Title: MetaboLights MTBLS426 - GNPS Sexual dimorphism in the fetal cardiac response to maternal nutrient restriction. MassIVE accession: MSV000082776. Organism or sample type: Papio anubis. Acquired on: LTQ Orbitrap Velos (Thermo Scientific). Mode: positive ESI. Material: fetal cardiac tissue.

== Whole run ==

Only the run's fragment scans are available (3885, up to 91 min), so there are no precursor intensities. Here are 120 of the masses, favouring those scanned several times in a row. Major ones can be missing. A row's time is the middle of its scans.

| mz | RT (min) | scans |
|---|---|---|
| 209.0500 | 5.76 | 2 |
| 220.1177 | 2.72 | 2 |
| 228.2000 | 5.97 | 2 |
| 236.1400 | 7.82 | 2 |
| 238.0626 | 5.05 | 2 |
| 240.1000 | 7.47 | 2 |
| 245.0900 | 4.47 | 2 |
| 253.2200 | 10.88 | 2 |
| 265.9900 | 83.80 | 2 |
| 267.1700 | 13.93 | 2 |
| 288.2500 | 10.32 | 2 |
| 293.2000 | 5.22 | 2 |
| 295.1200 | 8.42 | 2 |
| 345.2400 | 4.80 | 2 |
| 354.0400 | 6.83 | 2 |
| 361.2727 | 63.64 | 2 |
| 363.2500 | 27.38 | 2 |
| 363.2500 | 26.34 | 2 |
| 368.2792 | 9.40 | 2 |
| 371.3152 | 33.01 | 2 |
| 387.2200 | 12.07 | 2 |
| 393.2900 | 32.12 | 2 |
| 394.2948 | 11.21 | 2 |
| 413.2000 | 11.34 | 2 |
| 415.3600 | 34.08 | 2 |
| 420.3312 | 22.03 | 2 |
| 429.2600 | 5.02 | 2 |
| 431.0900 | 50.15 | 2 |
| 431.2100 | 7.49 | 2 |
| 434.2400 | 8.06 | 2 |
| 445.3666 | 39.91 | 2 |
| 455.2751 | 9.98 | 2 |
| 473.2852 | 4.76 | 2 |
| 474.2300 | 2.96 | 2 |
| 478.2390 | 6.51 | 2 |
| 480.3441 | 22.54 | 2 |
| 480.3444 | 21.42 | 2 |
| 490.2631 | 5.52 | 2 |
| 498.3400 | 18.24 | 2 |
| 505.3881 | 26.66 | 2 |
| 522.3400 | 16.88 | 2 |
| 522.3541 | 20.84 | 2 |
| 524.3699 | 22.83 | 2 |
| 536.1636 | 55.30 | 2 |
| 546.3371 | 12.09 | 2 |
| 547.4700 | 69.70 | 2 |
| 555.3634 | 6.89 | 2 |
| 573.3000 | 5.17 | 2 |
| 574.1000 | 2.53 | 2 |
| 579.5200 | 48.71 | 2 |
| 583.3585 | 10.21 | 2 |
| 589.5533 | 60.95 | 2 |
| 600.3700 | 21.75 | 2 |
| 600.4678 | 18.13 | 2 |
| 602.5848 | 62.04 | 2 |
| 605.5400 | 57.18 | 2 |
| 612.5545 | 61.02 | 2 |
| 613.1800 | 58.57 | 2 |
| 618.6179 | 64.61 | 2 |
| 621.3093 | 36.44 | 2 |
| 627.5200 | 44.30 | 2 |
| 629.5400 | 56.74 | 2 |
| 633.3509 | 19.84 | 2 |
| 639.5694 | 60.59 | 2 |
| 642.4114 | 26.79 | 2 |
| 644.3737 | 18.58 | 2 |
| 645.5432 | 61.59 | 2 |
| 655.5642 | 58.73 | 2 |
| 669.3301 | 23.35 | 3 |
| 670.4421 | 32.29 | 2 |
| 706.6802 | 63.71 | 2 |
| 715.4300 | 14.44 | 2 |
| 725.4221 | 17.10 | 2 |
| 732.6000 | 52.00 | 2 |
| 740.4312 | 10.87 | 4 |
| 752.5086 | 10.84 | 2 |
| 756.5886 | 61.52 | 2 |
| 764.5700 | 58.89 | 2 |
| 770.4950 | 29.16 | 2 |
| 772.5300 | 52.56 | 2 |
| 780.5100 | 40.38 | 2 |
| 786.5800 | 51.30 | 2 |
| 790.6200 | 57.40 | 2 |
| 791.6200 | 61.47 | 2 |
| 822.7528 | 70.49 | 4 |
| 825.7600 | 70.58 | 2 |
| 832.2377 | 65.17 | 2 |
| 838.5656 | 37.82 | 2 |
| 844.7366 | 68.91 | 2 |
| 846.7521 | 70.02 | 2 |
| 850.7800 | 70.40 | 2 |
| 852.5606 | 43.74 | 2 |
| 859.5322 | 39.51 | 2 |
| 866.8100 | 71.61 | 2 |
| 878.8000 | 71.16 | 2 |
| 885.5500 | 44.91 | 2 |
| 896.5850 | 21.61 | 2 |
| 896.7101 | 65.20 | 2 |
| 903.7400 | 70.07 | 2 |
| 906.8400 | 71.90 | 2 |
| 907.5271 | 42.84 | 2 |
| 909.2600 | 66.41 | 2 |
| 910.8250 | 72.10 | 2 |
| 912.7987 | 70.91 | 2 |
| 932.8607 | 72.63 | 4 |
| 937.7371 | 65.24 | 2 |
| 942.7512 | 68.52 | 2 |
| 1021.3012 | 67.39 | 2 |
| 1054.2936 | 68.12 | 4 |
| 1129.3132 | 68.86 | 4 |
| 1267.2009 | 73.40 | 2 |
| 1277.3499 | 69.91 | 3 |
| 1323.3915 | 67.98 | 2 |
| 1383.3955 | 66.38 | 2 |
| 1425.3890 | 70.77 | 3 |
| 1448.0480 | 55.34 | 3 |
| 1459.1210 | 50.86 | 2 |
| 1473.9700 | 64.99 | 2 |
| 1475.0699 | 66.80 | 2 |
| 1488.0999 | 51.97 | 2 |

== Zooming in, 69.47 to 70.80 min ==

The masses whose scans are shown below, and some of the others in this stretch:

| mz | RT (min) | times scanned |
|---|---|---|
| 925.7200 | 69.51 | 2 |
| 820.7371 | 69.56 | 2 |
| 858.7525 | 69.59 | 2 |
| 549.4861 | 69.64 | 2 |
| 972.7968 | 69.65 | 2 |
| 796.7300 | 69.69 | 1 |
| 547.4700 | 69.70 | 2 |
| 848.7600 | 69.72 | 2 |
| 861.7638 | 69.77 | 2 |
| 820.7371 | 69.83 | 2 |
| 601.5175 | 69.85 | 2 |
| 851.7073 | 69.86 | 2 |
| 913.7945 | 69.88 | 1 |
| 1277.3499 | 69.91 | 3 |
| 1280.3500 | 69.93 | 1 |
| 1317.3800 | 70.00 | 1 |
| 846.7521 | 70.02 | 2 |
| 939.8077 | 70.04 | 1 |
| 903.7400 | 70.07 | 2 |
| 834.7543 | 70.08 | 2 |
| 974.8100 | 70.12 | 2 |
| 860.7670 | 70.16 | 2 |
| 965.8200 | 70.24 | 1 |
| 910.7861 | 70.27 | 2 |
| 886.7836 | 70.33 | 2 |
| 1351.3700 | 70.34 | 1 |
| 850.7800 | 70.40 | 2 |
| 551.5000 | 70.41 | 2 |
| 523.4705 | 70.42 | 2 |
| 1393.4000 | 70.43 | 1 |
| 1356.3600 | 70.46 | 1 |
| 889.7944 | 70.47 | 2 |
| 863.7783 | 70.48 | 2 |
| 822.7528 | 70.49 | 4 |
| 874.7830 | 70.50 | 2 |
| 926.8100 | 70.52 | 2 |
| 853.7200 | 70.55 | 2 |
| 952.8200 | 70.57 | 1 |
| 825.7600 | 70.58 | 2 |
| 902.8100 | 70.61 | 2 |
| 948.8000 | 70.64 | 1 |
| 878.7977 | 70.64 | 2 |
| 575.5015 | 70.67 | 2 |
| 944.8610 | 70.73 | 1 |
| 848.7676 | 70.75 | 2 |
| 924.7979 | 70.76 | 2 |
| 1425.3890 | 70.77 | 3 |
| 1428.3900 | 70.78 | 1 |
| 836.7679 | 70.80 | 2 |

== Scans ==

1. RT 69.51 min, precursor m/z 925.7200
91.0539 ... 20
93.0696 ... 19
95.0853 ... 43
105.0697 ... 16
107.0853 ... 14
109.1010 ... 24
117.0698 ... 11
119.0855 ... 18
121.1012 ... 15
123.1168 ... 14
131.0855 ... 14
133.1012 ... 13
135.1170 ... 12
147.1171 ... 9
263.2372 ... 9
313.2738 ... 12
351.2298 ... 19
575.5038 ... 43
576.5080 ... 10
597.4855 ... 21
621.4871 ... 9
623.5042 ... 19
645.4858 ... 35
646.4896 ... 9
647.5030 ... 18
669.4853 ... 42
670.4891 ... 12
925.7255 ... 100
Low-mass fragments fit 119.0855 C9H11+, 109.1010 C8H13+, 95.0853 C7H11+, 93.0696 C7H9+, 91.0539 C7H7+.

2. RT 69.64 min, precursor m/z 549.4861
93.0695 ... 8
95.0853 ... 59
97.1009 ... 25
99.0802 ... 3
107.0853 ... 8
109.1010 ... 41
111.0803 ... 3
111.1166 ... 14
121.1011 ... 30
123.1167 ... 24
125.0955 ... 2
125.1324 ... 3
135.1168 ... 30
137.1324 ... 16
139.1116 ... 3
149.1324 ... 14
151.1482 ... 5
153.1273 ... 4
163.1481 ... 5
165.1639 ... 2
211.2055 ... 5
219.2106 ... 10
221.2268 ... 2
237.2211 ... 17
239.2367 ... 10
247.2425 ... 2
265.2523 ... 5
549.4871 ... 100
Low-mass fragments fit 135.1168 C10H15+, 121.1011 C9H13+, 109.1010 C8H13+, 97.1009 C7H13+, 95.0853 C7H11+.

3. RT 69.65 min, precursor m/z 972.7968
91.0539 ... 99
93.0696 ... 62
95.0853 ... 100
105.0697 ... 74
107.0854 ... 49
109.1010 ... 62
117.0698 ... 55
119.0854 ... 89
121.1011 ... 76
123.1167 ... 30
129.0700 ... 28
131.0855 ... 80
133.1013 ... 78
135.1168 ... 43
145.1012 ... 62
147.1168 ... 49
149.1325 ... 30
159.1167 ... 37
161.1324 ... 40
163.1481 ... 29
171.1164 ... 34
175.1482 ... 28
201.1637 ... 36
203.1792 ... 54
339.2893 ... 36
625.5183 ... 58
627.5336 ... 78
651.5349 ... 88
Assigned product ions: 651.5349 C43H71O4+, 627.5336 C41H71O4+, 131.0855 C10H11+, 119.0854 C9H11+, 95.0853 C7H11+, 91.0539 C7H7+. Level 3: TG 60:10 | C63H102O6 | [M+NH4]+. Sum composition; the individual chains are not resolved.

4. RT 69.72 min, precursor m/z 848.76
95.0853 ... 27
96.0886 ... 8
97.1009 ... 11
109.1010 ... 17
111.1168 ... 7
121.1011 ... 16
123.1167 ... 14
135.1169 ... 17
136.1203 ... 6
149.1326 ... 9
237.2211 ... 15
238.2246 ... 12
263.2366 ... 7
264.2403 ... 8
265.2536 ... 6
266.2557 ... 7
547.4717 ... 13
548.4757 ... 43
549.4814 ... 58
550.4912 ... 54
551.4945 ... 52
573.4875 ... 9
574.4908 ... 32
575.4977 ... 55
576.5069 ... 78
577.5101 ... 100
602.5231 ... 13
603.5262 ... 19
Tentative composition C53H100NO6+. What was isolated is the M+2 isotope of that ion.

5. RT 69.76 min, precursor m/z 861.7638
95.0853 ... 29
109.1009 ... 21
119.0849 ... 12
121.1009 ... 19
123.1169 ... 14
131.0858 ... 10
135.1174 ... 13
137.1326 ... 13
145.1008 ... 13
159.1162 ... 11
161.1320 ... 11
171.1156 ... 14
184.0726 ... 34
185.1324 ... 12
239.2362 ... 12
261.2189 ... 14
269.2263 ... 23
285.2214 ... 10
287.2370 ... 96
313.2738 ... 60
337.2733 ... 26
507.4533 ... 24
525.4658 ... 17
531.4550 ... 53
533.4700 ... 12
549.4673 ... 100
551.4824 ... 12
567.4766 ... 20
Low-mass fragments fit 135.1174 C10H15+, 123.1169 C9H15+, 121.1009 C9H13+, 109.1009 C8H13+, 95.0853 C7H11+.

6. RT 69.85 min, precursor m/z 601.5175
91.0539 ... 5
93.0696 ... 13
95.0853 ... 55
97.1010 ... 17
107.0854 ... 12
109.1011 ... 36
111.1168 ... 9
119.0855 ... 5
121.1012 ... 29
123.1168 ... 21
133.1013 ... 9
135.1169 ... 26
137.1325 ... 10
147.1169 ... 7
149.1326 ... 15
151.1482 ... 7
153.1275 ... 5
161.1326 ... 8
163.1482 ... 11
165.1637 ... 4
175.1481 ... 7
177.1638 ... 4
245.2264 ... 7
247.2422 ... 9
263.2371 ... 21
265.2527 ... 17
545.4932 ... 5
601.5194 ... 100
Low-mass fragments fit 135.1169 C10H15+, 123.1168 C9H15+, 121.1012 C9H13+, 109.1011 C8H13+, 95.0853 C7H11+.

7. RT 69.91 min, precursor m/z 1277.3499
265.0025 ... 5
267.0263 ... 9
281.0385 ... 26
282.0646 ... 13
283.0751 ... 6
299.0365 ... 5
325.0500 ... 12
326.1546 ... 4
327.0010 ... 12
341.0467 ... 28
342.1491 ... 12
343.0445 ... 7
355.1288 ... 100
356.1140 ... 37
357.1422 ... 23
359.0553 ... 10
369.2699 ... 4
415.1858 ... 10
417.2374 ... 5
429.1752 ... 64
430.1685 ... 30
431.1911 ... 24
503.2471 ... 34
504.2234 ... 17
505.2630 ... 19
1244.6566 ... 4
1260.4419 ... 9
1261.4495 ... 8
Likely siloxane background ion. This scan alone may not settle the call. Estimated probability 0.93.

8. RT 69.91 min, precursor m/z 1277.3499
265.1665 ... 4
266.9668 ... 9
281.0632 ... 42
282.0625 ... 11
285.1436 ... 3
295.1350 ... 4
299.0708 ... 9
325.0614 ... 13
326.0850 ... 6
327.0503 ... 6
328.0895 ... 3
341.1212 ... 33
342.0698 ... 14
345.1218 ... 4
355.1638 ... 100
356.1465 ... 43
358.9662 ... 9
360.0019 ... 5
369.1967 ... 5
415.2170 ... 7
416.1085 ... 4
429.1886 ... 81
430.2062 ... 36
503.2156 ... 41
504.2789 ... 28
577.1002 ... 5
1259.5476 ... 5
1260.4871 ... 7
Likely siloxane background ion. This scan alone may not settle the call. Estimated probability 0.93.

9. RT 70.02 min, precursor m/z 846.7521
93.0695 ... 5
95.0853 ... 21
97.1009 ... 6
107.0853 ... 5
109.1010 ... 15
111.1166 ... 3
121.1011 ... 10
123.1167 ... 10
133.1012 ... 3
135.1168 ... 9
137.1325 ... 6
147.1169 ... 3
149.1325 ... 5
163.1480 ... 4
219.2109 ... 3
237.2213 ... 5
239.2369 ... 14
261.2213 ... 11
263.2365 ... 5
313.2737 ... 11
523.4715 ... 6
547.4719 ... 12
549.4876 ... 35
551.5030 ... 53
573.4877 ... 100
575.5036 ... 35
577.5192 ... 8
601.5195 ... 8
Level 3: TG 50:3 | C53H96O6 | [M+NH4]+.

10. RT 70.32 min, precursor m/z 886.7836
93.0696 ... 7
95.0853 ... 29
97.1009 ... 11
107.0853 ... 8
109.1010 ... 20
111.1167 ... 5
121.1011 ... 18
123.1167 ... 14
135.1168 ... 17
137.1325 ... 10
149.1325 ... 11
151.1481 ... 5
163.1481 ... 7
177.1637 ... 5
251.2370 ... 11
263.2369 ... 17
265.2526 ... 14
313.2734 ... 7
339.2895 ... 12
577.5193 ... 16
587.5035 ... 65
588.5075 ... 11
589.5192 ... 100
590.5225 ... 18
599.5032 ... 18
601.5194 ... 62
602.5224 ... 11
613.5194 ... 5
Assigned product ions: 601.5194 C39H69O4+, 589.5192 C38H69O4+, 587.5035 C38H67O4+, 121.1011 C9H13+, 109.1010 C8H13+, 95.0853 C7H11+. triacylglycerol; TG 53:4; C56H100O6; [M+NH4]+. Sum composition; the individual chains are not resolved.

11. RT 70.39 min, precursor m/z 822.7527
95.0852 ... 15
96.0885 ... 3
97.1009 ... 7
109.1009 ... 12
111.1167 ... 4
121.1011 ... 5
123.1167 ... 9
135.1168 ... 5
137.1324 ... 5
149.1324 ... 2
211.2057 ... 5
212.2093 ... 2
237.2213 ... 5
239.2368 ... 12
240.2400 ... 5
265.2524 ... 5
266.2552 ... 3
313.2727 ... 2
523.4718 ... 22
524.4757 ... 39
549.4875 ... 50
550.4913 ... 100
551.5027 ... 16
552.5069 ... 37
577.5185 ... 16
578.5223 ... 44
Fragments: 549.4875 C35H65O4+, 523.4718 C33H63O4+. triacylglycerol; TG 48:1; C51H96O6; [M+NH4]+. Only the total of carbons and double bonds is known.

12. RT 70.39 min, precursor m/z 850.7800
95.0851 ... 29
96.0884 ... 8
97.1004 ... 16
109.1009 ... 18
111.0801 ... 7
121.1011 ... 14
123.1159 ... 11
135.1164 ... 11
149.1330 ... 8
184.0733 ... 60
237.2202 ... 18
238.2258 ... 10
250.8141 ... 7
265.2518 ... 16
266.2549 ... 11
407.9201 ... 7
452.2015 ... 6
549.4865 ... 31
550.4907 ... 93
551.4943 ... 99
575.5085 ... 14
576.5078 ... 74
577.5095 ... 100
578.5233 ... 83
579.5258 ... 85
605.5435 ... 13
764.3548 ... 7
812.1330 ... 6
Low-mass fragments fit 123.1159 C9H15+, 121.1011 C9H13+, 109.1009 C8H13+, 97.1004 C7H13+, 95.0851 C7H11+.

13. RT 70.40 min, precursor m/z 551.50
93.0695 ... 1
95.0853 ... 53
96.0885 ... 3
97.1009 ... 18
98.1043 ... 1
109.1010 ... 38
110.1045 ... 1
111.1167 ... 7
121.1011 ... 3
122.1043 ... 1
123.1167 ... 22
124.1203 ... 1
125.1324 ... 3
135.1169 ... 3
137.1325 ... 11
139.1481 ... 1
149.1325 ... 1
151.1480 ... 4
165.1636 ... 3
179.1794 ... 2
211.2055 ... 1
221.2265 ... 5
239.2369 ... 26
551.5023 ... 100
Low-mass fragments fit 137.1325 C10H17+, 123.1167 C9H15+, 109.1010 C8H13+, 97.1009 C7H13+, 95.0853 C7H11+.

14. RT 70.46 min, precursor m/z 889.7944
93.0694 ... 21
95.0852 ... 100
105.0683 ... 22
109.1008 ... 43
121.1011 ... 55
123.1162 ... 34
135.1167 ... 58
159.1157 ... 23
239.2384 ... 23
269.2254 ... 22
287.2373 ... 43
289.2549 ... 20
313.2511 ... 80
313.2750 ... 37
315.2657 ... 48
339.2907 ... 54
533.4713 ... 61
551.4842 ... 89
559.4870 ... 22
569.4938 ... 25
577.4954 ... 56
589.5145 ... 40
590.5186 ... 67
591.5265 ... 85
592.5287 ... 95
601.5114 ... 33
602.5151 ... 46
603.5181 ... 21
Low-mass fragments fit 135.1167 C10H15+, 123.1162 C9H15+, 121.1011 C9H13+, 109.1008 C8H13+, 95.0852 C7H11+.

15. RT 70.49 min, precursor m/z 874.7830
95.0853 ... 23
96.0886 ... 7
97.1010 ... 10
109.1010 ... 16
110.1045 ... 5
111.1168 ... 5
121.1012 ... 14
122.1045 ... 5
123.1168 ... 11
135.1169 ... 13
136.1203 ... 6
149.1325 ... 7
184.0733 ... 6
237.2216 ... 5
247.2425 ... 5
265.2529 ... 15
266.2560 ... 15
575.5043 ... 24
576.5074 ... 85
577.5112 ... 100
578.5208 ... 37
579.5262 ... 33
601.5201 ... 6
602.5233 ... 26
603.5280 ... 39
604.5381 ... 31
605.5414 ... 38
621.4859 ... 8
Low-mass fragments fit 135.1169 C10H15+, 123.1168 C9H15+, 121.1012 C9H13+, 109.1010 C8H13+, 95.0853 C7H11+.

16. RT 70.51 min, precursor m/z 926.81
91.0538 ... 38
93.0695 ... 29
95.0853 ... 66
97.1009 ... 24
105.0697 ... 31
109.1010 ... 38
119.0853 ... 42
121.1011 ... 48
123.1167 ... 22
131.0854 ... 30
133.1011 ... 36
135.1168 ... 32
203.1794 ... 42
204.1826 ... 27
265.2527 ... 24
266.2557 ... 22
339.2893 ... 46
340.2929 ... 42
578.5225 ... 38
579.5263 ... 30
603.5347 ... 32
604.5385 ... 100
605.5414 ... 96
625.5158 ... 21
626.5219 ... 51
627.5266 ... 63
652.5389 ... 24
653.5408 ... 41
Fragment formulas: 121.1011 C9H13+, 95.0853 C7H11+. Level 4: C59H108NO6+.

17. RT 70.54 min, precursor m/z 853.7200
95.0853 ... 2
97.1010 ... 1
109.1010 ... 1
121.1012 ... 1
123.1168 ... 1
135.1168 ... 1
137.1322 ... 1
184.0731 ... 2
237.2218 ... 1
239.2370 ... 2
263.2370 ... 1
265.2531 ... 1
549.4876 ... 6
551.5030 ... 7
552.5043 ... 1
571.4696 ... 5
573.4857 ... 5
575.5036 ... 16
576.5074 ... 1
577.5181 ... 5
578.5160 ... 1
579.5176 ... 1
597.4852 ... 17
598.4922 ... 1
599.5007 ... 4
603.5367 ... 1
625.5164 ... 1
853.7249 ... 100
Low-mass fragments fit 123.1168 C9H15+, 109.1010 C8H13+, 95.0853 C7H11+.

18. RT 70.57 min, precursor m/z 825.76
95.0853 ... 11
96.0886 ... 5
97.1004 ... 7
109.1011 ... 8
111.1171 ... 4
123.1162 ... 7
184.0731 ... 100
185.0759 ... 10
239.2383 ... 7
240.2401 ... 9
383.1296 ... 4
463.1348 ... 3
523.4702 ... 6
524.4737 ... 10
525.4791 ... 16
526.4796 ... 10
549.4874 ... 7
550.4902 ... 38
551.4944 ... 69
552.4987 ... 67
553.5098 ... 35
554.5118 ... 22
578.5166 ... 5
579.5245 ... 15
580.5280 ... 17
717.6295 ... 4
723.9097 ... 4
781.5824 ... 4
Low-mass fragments fit 123.1162 C9H15+, 109.1011 C8H13+, 97.1004 C7H13+, 95.0853 C7H11+.

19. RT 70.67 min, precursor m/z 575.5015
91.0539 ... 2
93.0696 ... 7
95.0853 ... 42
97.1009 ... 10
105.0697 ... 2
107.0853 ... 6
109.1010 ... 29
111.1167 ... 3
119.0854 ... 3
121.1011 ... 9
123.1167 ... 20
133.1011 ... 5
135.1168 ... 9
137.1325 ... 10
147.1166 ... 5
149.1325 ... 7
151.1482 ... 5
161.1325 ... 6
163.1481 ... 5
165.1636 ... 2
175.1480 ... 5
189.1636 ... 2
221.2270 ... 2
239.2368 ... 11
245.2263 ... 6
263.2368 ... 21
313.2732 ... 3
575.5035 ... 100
Low-mass fragments fit 137.1325 C10H17+, 123.1167 C9H15+, 109.1010 C8H13+, 97.1009 C7H13+, 95.0853 C7H11+.

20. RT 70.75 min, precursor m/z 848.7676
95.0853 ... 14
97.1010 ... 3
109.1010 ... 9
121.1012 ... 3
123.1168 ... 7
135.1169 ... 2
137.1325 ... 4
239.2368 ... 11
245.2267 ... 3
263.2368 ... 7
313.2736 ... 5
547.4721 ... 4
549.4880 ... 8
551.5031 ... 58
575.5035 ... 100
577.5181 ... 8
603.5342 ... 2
Peaks explained: 577.5181 C37H69O4+, 575.5035 C37H67O4+, 551.5031 C35H67O4+, 239.2368 C16H31O+, 109.1010 C8H13+, 95.0853 C7H11+. Lipid: TG 50:2 (C53H98O6, [M+NH4]+).

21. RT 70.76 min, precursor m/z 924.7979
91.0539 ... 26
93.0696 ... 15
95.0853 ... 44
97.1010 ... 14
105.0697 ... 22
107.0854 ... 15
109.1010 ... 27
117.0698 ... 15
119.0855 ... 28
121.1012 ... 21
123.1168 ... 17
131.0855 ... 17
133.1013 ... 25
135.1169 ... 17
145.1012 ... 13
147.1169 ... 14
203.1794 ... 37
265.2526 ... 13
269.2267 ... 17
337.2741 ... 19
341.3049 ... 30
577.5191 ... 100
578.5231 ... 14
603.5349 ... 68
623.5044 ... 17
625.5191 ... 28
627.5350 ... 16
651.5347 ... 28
Level 3: TG 56:6 | C59H102O6 | [M+NH4]+. Only the total of carbons and double bonds is known.

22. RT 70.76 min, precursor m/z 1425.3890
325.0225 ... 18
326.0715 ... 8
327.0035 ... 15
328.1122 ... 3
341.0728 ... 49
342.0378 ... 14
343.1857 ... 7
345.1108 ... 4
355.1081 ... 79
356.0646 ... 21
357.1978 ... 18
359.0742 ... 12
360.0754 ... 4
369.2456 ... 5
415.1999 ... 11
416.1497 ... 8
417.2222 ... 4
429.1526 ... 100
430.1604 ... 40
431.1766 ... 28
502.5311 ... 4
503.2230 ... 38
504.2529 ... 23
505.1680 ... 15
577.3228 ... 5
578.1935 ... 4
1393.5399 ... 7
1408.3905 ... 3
Likely siloxane background ion. This scan alone may not settle the call. Estimated probability 0.93.

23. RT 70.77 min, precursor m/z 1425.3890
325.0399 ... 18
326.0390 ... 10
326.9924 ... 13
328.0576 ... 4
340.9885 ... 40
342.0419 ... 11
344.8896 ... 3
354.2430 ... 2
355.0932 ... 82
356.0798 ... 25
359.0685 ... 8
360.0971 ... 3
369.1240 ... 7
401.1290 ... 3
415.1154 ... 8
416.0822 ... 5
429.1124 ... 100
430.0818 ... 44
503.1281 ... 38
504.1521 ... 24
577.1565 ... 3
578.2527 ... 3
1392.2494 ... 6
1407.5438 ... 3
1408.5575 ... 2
Likely siloxane background ion. This scan alone may not settle the call. Estimated probability 0.93.

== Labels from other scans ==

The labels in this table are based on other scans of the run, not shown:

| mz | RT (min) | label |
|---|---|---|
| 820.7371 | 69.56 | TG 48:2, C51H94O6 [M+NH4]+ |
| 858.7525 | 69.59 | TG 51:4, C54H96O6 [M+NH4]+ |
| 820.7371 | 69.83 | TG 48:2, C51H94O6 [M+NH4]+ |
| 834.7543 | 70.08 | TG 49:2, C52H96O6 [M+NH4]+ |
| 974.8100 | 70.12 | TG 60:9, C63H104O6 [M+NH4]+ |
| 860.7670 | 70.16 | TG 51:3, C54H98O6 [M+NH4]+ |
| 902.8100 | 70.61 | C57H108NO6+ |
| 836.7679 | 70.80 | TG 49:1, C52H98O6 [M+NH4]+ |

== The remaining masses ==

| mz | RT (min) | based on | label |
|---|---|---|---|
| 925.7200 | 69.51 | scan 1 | unlabelled |
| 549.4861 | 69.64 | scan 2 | unlabelled |
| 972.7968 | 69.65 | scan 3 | TG 60:10, C63H102O6 [M+NH4]+ |
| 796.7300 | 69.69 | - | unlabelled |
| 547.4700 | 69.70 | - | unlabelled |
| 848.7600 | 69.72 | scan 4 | perhaps an isotope peak of C53H100NO6+ |
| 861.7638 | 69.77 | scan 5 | unlabelled |
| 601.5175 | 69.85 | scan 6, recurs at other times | unlabelled (perhaps background, or a peak's tail) |
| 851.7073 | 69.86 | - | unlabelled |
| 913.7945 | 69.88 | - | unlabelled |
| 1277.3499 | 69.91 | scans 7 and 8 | probably a siloxane background ion |
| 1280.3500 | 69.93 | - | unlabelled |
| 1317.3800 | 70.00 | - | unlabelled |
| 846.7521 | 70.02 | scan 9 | TG 50:3, C53H96O6 [M+NH4]+ |
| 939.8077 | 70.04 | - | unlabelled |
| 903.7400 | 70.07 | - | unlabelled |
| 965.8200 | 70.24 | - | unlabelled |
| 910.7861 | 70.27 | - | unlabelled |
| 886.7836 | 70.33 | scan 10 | TG 53:4, C56H100O6 [M+NH4]+ |
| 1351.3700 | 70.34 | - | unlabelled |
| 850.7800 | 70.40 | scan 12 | unlabelled |
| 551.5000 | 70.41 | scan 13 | unlabelled |
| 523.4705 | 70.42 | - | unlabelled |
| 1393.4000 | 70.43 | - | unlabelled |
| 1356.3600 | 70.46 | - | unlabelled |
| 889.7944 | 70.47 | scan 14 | unlabelled |
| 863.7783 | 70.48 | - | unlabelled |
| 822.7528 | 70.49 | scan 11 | TG 48:1, C51H96O6 [M+NH4]+ |
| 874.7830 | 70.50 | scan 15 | unlabelled |
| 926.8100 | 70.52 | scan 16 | C59H108NO6+ |
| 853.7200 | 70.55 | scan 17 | unlabelled |
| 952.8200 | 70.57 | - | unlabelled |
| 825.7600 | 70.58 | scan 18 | unlabelled |
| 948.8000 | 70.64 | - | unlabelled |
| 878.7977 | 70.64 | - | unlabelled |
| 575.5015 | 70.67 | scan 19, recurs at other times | unlabelled (perhaps background, or a peak's tail) |
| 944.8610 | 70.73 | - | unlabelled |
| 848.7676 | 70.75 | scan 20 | TG 50:2, C53H98O6 [M+NH4]+ |
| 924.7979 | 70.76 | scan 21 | TG 56:6, C59H102O6 [M+NH4]+ |
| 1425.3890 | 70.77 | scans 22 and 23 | probably a siloxane background ion |
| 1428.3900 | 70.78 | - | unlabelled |